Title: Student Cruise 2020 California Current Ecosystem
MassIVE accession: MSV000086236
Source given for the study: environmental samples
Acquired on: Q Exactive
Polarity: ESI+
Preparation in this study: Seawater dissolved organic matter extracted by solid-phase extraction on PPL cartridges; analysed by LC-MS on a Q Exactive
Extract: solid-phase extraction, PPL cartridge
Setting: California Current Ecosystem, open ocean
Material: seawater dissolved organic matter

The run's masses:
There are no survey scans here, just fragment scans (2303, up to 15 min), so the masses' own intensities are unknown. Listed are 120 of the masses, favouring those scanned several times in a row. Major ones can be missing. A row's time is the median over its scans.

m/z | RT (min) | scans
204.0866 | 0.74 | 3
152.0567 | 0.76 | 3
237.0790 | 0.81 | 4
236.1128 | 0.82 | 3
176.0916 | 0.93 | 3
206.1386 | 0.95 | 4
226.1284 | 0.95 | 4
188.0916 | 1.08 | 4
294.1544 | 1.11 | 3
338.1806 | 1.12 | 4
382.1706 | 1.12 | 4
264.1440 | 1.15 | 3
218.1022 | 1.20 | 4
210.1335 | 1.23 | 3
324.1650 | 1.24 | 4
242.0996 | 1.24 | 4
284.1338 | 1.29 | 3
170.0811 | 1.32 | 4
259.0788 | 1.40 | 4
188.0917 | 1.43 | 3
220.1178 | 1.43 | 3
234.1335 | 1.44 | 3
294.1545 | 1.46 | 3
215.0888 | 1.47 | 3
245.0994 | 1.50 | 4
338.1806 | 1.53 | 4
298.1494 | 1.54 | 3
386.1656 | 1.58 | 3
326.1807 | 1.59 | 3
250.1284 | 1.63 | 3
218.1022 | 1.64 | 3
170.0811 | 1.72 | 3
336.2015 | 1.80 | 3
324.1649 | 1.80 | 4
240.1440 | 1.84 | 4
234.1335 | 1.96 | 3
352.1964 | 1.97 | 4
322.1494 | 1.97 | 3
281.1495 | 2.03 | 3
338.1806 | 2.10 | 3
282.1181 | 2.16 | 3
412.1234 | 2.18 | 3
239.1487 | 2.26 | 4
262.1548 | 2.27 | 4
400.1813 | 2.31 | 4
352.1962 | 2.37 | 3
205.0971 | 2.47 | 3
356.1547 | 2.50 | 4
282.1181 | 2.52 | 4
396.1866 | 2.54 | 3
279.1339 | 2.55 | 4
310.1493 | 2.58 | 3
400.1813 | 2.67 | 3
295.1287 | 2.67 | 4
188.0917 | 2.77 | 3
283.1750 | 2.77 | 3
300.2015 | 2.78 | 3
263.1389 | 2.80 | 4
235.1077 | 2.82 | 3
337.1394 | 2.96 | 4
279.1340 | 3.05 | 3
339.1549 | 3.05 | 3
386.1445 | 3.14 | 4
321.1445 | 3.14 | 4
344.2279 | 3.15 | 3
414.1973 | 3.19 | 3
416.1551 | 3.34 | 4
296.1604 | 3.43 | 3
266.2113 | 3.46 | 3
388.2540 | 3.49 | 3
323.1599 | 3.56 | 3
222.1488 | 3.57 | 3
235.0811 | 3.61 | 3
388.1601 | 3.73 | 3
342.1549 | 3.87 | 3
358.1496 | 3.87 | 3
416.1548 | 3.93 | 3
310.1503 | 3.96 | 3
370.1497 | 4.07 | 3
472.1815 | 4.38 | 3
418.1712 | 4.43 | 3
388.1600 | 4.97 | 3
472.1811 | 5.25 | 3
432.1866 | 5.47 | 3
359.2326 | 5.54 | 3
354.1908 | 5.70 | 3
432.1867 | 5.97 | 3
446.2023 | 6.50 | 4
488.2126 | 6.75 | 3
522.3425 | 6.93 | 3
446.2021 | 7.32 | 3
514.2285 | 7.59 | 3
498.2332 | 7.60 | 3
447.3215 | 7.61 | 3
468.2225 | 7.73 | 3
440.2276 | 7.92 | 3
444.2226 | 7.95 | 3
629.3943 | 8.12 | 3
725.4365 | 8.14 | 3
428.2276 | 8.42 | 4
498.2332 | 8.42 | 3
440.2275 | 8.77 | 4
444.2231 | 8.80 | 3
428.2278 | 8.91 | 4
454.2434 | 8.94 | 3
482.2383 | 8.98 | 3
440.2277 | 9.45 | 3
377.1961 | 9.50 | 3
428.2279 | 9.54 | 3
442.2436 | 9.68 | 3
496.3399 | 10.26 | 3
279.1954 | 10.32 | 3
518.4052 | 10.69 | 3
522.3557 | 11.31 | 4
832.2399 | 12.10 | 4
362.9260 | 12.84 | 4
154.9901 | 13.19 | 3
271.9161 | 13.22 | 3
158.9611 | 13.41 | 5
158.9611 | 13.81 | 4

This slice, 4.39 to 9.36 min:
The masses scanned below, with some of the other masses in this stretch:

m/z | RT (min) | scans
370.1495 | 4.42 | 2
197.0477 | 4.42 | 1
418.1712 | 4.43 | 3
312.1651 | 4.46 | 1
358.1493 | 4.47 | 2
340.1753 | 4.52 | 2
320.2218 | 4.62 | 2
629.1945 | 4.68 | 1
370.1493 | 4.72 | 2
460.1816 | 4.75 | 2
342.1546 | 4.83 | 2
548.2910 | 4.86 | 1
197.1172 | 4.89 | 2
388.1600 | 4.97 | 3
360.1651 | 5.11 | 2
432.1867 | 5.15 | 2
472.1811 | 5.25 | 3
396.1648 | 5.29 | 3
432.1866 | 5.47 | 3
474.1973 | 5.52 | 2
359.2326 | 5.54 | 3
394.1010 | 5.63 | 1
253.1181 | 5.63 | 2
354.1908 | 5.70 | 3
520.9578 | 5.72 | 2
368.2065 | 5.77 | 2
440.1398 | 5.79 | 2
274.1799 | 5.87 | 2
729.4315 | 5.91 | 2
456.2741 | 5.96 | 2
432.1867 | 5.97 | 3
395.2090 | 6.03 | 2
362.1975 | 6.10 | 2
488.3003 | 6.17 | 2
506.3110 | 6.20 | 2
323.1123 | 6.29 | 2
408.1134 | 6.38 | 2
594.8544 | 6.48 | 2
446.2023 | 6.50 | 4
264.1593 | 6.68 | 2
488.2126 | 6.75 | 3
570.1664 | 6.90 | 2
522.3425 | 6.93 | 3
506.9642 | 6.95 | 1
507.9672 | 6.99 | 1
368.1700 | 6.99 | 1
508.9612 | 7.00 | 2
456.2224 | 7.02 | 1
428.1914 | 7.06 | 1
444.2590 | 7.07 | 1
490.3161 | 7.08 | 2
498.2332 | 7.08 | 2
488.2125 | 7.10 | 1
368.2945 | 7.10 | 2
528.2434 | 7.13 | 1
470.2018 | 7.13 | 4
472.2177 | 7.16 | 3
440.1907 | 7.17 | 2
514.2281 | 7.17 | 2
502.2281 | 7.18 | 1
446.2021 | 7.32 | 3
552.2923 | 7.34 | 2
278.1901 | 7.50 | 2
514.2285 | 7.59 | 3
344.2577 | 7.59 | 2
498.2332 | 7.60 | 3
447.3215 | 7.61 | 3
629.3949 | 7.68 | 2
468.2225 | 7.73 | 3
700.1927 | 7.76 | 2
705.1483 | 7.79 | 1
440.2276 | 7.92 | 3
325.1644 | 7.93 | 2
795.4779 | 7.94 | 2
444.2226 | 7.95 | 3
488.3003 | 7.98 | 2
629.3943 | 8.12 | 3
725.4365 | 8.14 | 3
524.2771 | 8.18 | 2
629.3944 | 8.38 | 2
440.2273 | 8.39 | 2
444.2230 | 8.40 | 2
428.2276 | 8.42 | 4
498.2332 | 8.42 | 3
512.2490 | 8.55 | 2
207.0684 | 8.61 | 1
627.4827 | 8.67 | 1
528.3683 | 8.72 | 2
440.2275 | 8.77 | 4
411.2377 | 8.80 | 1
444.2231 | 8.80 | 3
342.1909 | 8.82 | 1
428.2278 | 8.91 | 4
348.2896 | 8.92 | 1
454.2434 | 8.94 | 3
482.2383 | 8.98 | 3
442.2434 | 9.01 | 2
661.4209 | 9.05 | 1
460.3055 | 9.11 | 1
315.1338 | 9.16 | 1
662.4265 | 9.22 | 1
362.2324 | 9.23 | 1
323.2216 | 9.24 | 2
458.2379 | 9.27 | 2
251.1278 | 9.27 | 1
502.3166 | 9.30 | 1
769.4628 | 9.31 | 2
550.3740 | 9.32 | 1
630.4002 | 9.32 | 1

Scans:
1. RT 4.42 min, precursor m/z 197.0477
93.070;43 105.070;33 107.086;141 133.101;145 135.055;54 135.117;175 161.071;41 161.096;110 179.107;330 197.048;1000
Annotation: Precursor loses HCl to 161.071. Fragments with one fitting formula: 161.071 C9H9N2O+, 135.055 C7H7N2O+, 105.070 C8H9+, 93.070 C7H9+. No confident formula. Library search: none.

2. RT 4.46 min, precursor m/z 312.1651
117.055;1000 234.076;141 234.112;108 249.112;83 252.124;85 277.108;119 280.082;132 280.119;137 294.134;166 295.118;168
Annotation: C12H26NO8+; most likely C12H22O8 as [M+NH4]+. No structure assigned.
Possible structures for C12H22O8 [M+NH4]+ (probability):
- COC(=O)COCCOCCOCCOCC(=O)OC: 0.16
- O=C(O)CCOCCOCCOCCOCCC(=O)O: 0.06
- none of these: 0.78
Peak assignments:
- 117.055 = C5H9O3+

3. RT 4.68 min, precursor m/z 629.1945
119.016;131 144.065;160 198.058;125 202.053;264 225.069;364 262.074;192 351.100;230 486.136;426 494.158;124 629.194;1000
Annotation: Fragments with one fitting formula: 144.065 C6H10NO3+. No confident formula. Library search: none.

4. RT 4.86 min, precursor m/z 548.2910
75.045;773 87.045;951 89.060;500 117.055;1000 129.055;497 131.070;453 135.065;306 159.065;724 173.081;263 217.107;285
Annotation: Fragments with one fitting formula: 159.065 C7H11O4+, 135.065 C5H11O4+, 131.070 C6H11O3+, 129.055 C6H9O3+, 117.055 C5H9O3+, 89.060 C4H9O2+, 87.045 C4H7O2+, 75.045 C3H7O2+. Possible markers: 89.060 (polyethylene glycol unit). No confident formula. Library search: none.

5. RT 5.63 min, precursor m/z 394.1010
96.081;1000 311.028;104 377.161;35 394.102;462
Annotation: Fragments with one fitting formula: 96.081 C6H10N+. Candidate ion formulas, none certain: C13H21N3O9P+ 0.32. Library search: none.

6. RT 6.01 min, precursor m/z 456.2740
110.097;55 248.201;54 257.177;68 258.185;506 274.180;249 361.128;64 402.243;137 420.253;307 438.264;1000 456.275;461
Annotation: The ion is C27H38NO5+.

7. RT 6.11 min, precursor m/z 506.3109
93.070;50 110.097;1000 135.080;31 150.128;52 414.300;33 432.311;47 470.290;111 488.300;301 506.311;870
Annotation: Tentative composition C28H44NO7+.
Peak assignments:
- 506.311 = C28H44NO7+ precursor
- 150.128 = C10H16N+
- 110.097 = C7H12N+
- 93.070 = C7H9+

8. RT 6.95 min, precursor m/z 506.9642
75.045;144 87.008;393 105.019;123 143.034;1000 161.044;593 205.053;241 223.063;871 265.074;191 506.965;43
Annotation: Fragments with one fitting formula: 105.019 C3H5O4+, 87.008 C3H3O3+, 75.045 C3H7O2+. No confident formula. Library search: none.

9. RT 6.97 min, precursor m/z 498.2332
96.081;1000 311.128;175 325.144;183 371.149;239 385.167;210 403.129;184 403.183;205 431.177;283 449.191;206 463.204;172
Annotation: The ion is C24H36NO10+. This scan alone may not settle the call.

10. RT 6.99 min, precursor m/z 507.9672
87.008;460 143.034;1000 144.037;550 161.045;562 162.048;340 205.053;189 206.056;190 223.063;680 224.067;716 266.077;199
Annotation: Fragments with one fitting formula: 143.034 C6H7O4+, 87.008 C3H3O3+. No confident formula. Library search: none.

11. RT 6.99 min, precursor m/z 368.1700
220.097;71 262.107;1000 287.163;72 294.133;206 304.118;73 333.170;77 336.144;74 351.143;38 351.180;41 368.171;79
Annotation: Tentative composition C18H26NO7+.
Peak assignments:
- 368.171 = C18H26NO7+ precursor
- 336.144 = C17H22NO6+
- 304.118 = C16H18NO5+
- 294.133 = C15H20NO5+
- 262.107 = C14H16NO4+
- 220.097 = C12H14NO3+

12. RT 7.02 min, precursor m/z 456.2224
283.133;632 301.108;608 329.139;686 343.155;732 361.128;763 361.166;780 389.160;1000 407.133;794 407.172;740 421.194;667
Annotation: C22H34NO9+; most likely C22H30O9 as [M+NH4]+. No structure assigned.

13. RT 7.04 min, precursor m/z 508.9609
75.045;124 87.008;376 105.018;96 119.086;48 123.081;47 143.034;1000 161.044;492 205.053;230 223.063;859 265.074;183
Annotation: Fragments with one fitting formula: 143.034 C6H7O4+, 105.018 C3H5O4+, 87.008 C3H3O3+. No confident formula. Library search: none.

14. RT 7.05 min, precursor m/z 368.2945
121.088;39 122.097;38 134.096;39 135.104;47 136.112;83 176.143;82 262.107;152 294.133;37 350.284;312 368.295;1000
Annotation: Precursor loses H2O to 350.284. Fragments with one fitting formula: 136.112 C9H14N+, 134.096 C9H12N+, 122.097 C8H12N+. No confident formula. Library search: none.

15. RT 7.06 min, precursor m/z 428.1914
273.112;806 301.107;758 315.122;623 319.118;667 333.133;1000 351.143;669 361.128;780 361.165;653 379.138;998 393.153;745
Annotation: C20H30NO9+; most likely C20H26O9 as [M+NH4]+. No structure assigned.

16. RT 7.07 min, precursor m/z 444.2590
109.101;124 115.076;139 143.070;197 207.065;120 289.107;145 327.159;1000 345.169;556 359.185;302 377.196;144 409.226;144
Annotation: C22H38NO8+; most likely C22H34O8 as [M+NH4]+. No structure assigned.

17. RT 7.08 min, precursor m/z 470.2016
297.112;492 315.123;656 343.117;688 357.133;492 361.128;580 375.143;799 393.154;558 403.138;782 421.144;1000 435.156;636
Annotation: C22H32NO10+; most likely C22H28O10 as [M+NH4]+. No structure assigned.

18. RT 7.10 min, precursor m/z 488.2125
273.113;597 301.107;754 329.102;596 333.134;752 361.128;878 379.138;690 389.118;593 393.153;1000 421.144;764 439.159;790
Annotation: Tentative composition C22H34NO11+.

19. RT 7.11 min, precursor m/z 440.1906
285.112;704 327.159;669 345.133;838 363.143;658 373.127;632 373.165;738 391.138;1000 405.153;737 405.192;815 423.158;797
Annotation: C21H30NO9+; most likely C21H26O9 as [M+NH4]+. No structure assigned.

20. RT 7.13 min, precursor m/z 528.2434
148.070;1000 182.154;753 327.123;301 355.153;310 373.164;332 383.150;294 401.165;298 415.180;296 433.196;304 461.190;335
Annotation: No confident formula. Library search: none.

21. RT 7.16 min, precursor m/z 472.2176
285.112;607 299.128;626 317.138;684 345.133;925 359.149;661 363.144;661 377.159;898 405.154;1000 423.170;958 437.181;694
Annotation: C22H34NO10+; most likely C22H30O10 as [M+NH4]+. No structure assigned.

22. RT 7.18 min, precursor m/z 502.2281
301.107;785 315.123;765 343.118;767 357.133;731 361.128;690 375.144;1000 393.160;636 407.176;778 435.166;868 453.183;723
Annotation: Reads as calcium adduct ion (CaC18H39N4O8Na+).

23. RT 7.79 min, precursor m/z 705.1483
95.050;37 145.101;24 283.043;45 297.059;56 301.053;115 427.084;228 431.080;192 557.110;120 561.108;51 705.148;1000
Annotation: Tentative composition C26H34NaO21+.
Peak assignments:
- 705.148 = C26H34NaO21+ precursor
- 561.108 = C20H26NaO17+
- 431.080 = C15H20NaO13+
- 301.053 = C10H14NaO9+
- 297.059 = C11H14NaO8+
- 283.043 = C10H12NaO8+
- 145.101 = C11H13+
- 95.050 = C6H7O+

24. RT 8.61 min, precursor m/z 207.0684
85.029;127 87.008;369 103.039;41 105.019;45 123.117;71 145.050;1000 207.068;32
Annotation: C8H15O4S+; most likely C8H15O4S as [M]+. No structure assigned.
Possible structures for C8H15O4S [M]+ (probability):
- C[S+](C)CCCOC(=O)CC(=O)O (in silico): 0.17
- none of these: 0.83
Peak assignments:
- 207.068 = C8H15O4S+ precursor
- 145.050 = C6H9O4+
- 105.019 = C3H5O4+
- 103.039 = C4H7O3+
- 87.008 = C3H3O3+
- 85.029 = C4H5O2+

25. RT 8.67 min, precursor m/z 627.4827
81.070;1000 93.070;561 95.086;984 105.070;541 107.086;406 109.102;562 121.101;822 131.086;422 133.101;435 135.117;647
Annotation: C36H67O8+; most likely C36H66O8 as [M+H]+. No structure assigned.
Peak assignments:
- 135.117 = C10H15+
- 133.101 = C10H13+
- 131.086 = C10H11+
- 121.101 = C9H13+
- 109.102 = C8H13+
- 107.086 = C8H11+
- 105.070 = C8H9+
- 95.086 = C7H11+
- 93.070 = C7H9+
- 81.070 = C6H9+

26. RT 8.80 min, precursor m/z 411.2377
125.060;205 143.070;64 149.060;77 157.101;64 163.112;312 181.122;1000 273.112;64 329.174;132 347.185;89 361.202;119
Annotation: C22H35O7+; most likely C22H34O7 as [M+H]+. No structure assigned.
Peak assignments:
- 361.202 = C21H29O5+
- 181.122 = C11H17O2+
- 163.112 = C11H15O+
- 157.101 = C12H13+
- 149.060 = C9H9O2+
- 143.070 = C7H11O3+
- 125.060 = C7H9O2+

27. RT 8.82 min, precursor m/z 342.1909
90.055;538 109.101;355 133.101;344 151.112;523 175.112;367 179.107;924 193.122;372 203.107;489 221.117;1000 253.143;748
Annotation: The ion is C17H28NO6+.
Peak assignments:
- 253.143 = C14H21O4+
- 221.117 = C13H17O3+
- 193.122 = C12H17O2+
- 179.107 = C11H15O2+
- 175.112 = C12H15O+
- 151.112 = C10H15O+
- 133.101 = C10H13+
- 109.101 = C8H13+
- 90.055 = C3H8NO2+

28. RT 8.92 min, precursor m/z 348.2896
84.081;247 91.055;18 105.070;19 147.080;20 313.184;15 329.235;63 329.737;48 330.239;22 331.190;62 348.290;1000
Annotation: Tentative composition C22H38NO2+.
Peak assignments:
- 348.290 = C22H38NO2+ precursor
- 147.080 = C10H11O+
- 105.070 = C8H9+
- 91.055 = C7H7+
- 84.081 = C5H10N+

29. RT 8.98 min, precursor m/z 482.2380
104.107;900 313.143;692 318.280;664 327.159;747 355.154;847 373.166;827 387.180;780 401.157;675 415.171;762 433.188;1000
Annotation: The ion is C24H36NO9+.
Peak assignments:
- 433.188 = C23H29O8+
- 387.180 = C22H27O6+
- 373.166 = C21H25O6+
- 355.154 = C21H23O5+

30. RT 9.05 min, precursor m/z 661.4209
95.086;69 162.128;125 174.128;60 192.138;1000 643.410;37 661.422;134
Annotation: Ion C33H54FN8O5+; neutral C33H53FN8O5, RDBE 11; structure open.
Peak assignments:
- 661.422 = C33H54FN8O5+ precursor
- 174.128 = C12H16N+
- 162.128 = C11H16N+
- 95.086 = C7H11+

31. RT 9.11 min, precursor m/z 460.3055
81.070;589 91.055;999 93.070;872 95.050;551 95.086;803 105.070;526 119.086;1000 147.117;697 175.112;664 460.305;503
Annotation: The ion is C27H42NO5+.
Peak assignments:
- 460.305 = C27H42NO5+ precursor
- 175.112 = C12H15O+
- 147.117 = C11H15+
- 119.086 = C9H11+
- 105.070 = C8H9+
- 95.086 = C7H11+
- 95.050 = C6H7O+
- 93.070 = C7H9+
- 91.055 = C7H7+
- 81.070 = C6H9+

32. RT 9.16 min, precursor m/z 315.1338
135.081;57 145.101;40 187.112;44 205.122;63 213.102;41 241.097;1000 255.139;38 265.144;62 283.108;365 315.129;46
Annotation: C17H19N2O4+; most likely C17H18N2O4 as [M+H]+. No structure assigned.
Peak assignments:
- 283.108 = C16H15N2O3+
- 241.097 = C14H13N2O2+
- 213.102 = C13H13N2O+
- 205.122 = C13H17O2+
- 187.112 = C13H15O+
- 145.101 = C11H13+
- 135.081 = C9H11O+

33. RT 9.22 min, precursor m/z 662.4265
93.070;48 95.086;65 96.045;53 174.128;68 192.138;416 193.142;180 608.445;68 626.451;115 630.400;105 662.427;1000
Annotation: Precursor loses HCl to 626.451. Fragments with one fitting formula: 174.128 C12H16N+, 96.045 C5H6NO+, 95.086 C7H11+, 93.070 C7H9+. No confident formula. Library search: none.

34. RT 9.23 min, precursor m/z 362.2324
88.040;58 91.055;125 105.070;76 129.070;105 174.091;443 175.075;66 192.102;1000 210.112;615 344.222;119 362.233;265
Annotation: C21H32NO4+; most likely C21H31NO4 as [M+H]+. No structure assigned.
Peak assignments:
- 362.233 = C21H32NO4+ precursor
- 344.222 = C21H30NO3+
- 210.112 = C11H16NO3+
- 192.102 = C11H14NO2+
- 175.075 = C11H11O2+
- 174.091 = C11H12NO+
- 129.070 = C10H9+
- 105.070 = C8H9+
- 91.055 = C7H7+
- 88.040 = C3H6NO2+

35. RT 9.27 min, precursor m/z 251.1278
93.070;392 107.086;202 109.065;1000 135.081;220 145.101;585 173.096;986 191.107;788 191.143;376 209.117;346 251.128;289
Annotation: The ion is C14H19O4+.
Peak assignments:
- 251.128 = C14H19O4+ precursor
- 209.117 = C12H17O3+
- 191.107 = C12H15O2+
- 173.096 = C12H13O+
- 145.101 = C11H13+
- 135.081 = C9H11O+
- 109.065 = C7H9O+
- 107.086 = C8H11+
- 93.070 = C7H9+

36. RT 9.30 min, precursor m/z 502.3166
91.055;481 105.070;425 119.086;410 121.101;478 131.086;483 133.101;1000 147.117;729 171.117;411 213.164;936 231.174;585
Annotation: The ion is C29H44NO6+.
Peak assignments:
- 231.174 = C16H23O+
- 213.164 = C16H21+
- 171.117 = C13H15+
- 147.117 = C11H15+
- 133.101 = C10H13+
- 131.086 = C10H11+
- 121.101 = C9H13+
- 119.086 = C9H11+
- 105.070 = C8H9+
- 91.055 = C7H7+

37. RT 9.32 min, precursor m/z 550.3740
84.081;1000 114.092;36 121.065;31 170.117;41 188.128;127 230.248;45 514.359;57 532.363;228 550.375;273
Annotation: Tentative composition C31H52NO7+.
Peak assignments:
- 550.375 = C31H52NO7+ precursor
- 532.363 = C31H50NO6+
- 230.248 = C14H32NO+
- 188.128 = C9H18NO3+
- 170.117 = C9H16NO2+
- 84.081 = C5H10N+

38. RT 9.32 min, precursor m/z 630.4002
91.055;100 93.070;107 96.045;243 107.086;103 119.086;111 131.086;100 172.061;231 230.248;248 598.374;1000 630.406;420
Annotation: Tentative composition C36H56NO8+.
Peak assignments:
- 630.406 = C36H56NO8+ precursor
- 598.374 = C35H52NO7+
- 230.248 = C14H32NO+
- 172.061 = C7H10NO4+
- 131.086 = C10H11+
- 119.086 = C9H11+
- 107.086 = C8H11+
- 96.045 = C5H6NO+
- 93.070 = C7H9+
- 91.055 = C7H7+

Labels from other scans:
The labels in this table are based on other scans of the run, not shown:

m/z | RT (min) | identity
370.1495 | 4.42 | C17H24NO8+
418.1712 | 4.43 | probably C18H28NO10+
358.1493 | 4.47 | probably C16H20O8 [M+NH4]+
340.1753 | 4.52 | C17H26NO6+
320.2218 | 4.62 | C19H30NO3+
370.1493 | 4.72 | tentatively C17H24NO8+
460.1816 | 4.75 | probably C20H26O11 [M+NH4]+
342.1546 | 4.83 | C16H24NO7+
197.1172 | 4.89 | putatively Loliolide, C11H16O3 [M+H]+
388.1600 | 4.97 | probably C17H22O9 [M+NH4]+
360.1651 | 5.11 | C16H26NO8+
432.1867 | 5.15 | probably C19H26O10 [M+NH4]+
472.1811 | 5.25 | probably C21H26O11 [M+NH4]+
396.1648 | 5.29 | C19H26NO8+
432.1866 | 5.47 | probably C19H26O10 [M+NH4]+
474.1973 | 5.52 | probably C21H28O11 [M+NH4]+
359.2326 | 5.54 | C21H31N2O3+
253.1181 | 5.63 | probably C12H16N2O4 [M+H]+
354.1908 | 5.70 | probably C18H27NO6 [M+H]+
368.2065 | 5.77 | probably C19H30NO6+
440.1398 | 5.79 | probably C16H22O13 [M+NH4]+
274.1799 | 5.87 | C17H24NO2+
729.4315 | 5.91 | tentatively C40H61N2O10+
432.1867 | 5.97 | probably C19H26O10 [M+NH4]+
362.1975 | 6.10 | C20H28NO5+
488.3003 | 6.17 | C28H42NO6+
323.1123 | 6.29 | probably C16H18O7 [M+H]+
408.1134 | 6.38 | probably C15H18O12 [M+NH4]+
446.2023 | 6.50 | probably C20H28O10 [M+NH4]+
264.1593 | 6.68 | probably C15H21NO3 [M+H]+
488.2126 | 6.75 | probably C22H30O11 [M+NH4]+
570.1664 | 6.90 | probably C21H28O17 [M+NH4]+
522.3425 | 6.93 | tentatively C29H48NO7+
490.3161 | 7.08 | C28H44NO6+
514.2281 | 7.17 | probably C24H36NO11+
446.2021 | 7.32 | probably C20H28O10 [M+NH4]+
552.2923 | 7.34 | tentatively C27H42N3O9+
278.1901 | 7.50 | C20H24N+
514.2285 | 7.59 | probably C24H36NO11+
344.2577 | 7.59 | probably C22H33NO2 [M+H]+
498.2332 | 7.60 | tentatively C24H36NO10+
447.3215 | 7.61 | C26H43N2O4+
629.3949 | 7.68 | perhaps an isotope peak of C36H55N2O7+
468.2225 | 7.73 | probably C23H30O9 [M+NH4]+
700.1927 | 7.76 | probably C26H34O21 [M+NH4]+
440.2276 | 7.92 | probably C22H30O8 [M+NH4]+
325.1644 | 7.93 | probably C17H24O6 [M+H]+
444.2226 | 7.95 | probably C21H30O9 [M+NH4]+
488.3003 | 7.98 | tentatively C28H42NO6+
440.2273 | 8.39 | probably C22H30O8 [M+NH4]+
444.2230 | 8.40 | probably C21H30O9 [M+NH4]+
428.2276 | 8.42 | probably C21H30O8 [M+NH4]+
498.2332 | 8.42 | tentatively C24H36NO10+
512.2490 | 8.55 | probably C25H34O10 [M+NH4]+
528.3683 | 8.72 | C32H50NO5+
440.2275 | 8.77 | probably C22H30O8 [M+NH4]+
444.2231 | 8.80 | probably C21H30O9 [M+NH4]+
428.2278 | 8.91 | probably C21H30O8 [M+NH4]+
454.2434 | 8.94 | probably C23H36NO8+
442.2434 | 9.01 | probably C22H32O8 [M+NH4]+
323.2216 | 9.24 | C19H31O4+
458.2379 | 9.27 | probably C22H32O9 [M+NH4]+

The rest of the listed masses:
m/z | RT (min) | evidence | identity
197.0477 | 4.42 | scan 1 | unknown
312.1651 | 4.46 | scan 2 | probably C12H22O8 [M+NH4]+
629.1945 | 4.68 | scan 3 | unknown
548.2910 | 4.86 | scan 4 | unknown
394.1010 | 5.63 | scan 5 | unknown
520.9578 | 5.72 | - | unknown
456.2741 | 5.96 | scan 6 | probably C27H38NO5+
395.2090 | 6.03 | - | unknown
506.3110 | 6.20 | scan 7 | tentatively C28H44NO7+
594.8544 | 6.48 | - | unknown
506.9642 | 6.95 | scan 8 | unknown
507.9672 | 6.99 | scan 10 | unknown
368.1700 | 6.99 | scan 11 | tentatively C18H26NO7+
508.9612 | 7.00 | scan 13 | unknown
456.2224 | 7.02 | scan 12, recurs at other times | probably C22H30O9 [M+NH4]+ (perhaps background, or a peak's tail)
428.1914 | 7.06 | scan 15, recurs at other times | probably C20H26O9 [M+NH4]+ (perhaps background, or a peak's tail)
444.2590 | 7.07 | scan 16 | probably C22H34O8 [M+NH4]+
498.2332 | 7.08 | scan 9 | probably C24H36NO10+
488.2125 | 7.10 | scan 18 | tentatively C22H34NO11+
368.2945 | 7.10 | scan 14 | unknown
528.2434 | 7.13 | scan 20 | unknown
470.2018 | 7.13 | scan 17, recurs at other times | probably C22H28O10 [M+NH4]+ (perhaps background, or a peak's tail)
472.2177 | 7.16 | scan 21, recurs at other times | probably C22H30O10 [M+NH4]+ (perhaps background, or a peak's tail)
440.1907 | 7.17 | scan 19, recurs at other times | probably C21H26O9 [M+NH4]+ (perhaps background, or a peak's tail)
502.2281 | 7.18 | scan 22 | probably a calcium adduct ion
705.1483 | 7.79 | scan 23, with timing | probably [M+Na]+ of the molecule that gives 700.1927 (C26H34O21)
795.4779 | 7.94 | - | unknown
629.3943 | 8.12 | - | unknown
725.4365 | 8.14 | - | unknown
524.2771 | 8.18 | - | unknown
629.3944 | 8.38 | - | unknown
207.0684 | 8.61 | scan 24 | probably C8H15O4S [M]+
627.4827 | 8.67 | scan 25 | probably C36H66O8 [M+H]+
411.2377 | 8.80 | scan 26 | probably C22H34O7 [M+H]+
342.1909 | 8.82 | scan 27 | C17H28NO6+
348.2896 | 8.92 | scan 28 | tentatively C22H38NO2+
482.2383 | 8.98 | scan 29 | C24H36NO9+
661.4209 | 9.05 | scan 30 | C33H54FN8O5+
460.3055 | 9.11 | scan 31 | C27H42NO5+
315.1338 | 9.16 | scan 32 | probably C17H18N2O4 [M+H]+
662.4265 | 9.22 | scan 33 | unknown
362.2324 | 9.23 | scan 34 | probably C21H31NO4 [M+H]+
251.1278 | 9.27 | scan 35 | C14H19O4+
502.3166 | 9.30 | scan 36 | C29H44NO6+
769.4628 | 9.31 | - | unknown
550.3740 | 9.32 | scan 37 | tentatively C31H52NO7+
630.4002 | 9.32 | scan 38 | tentatively C36H56NO8+

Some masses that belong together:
- At 7.76 min, 2 masses probably come from one molecule, C26H34O21: 700.1927 [M+NH4]+ and 705.1483 [M+Na]+.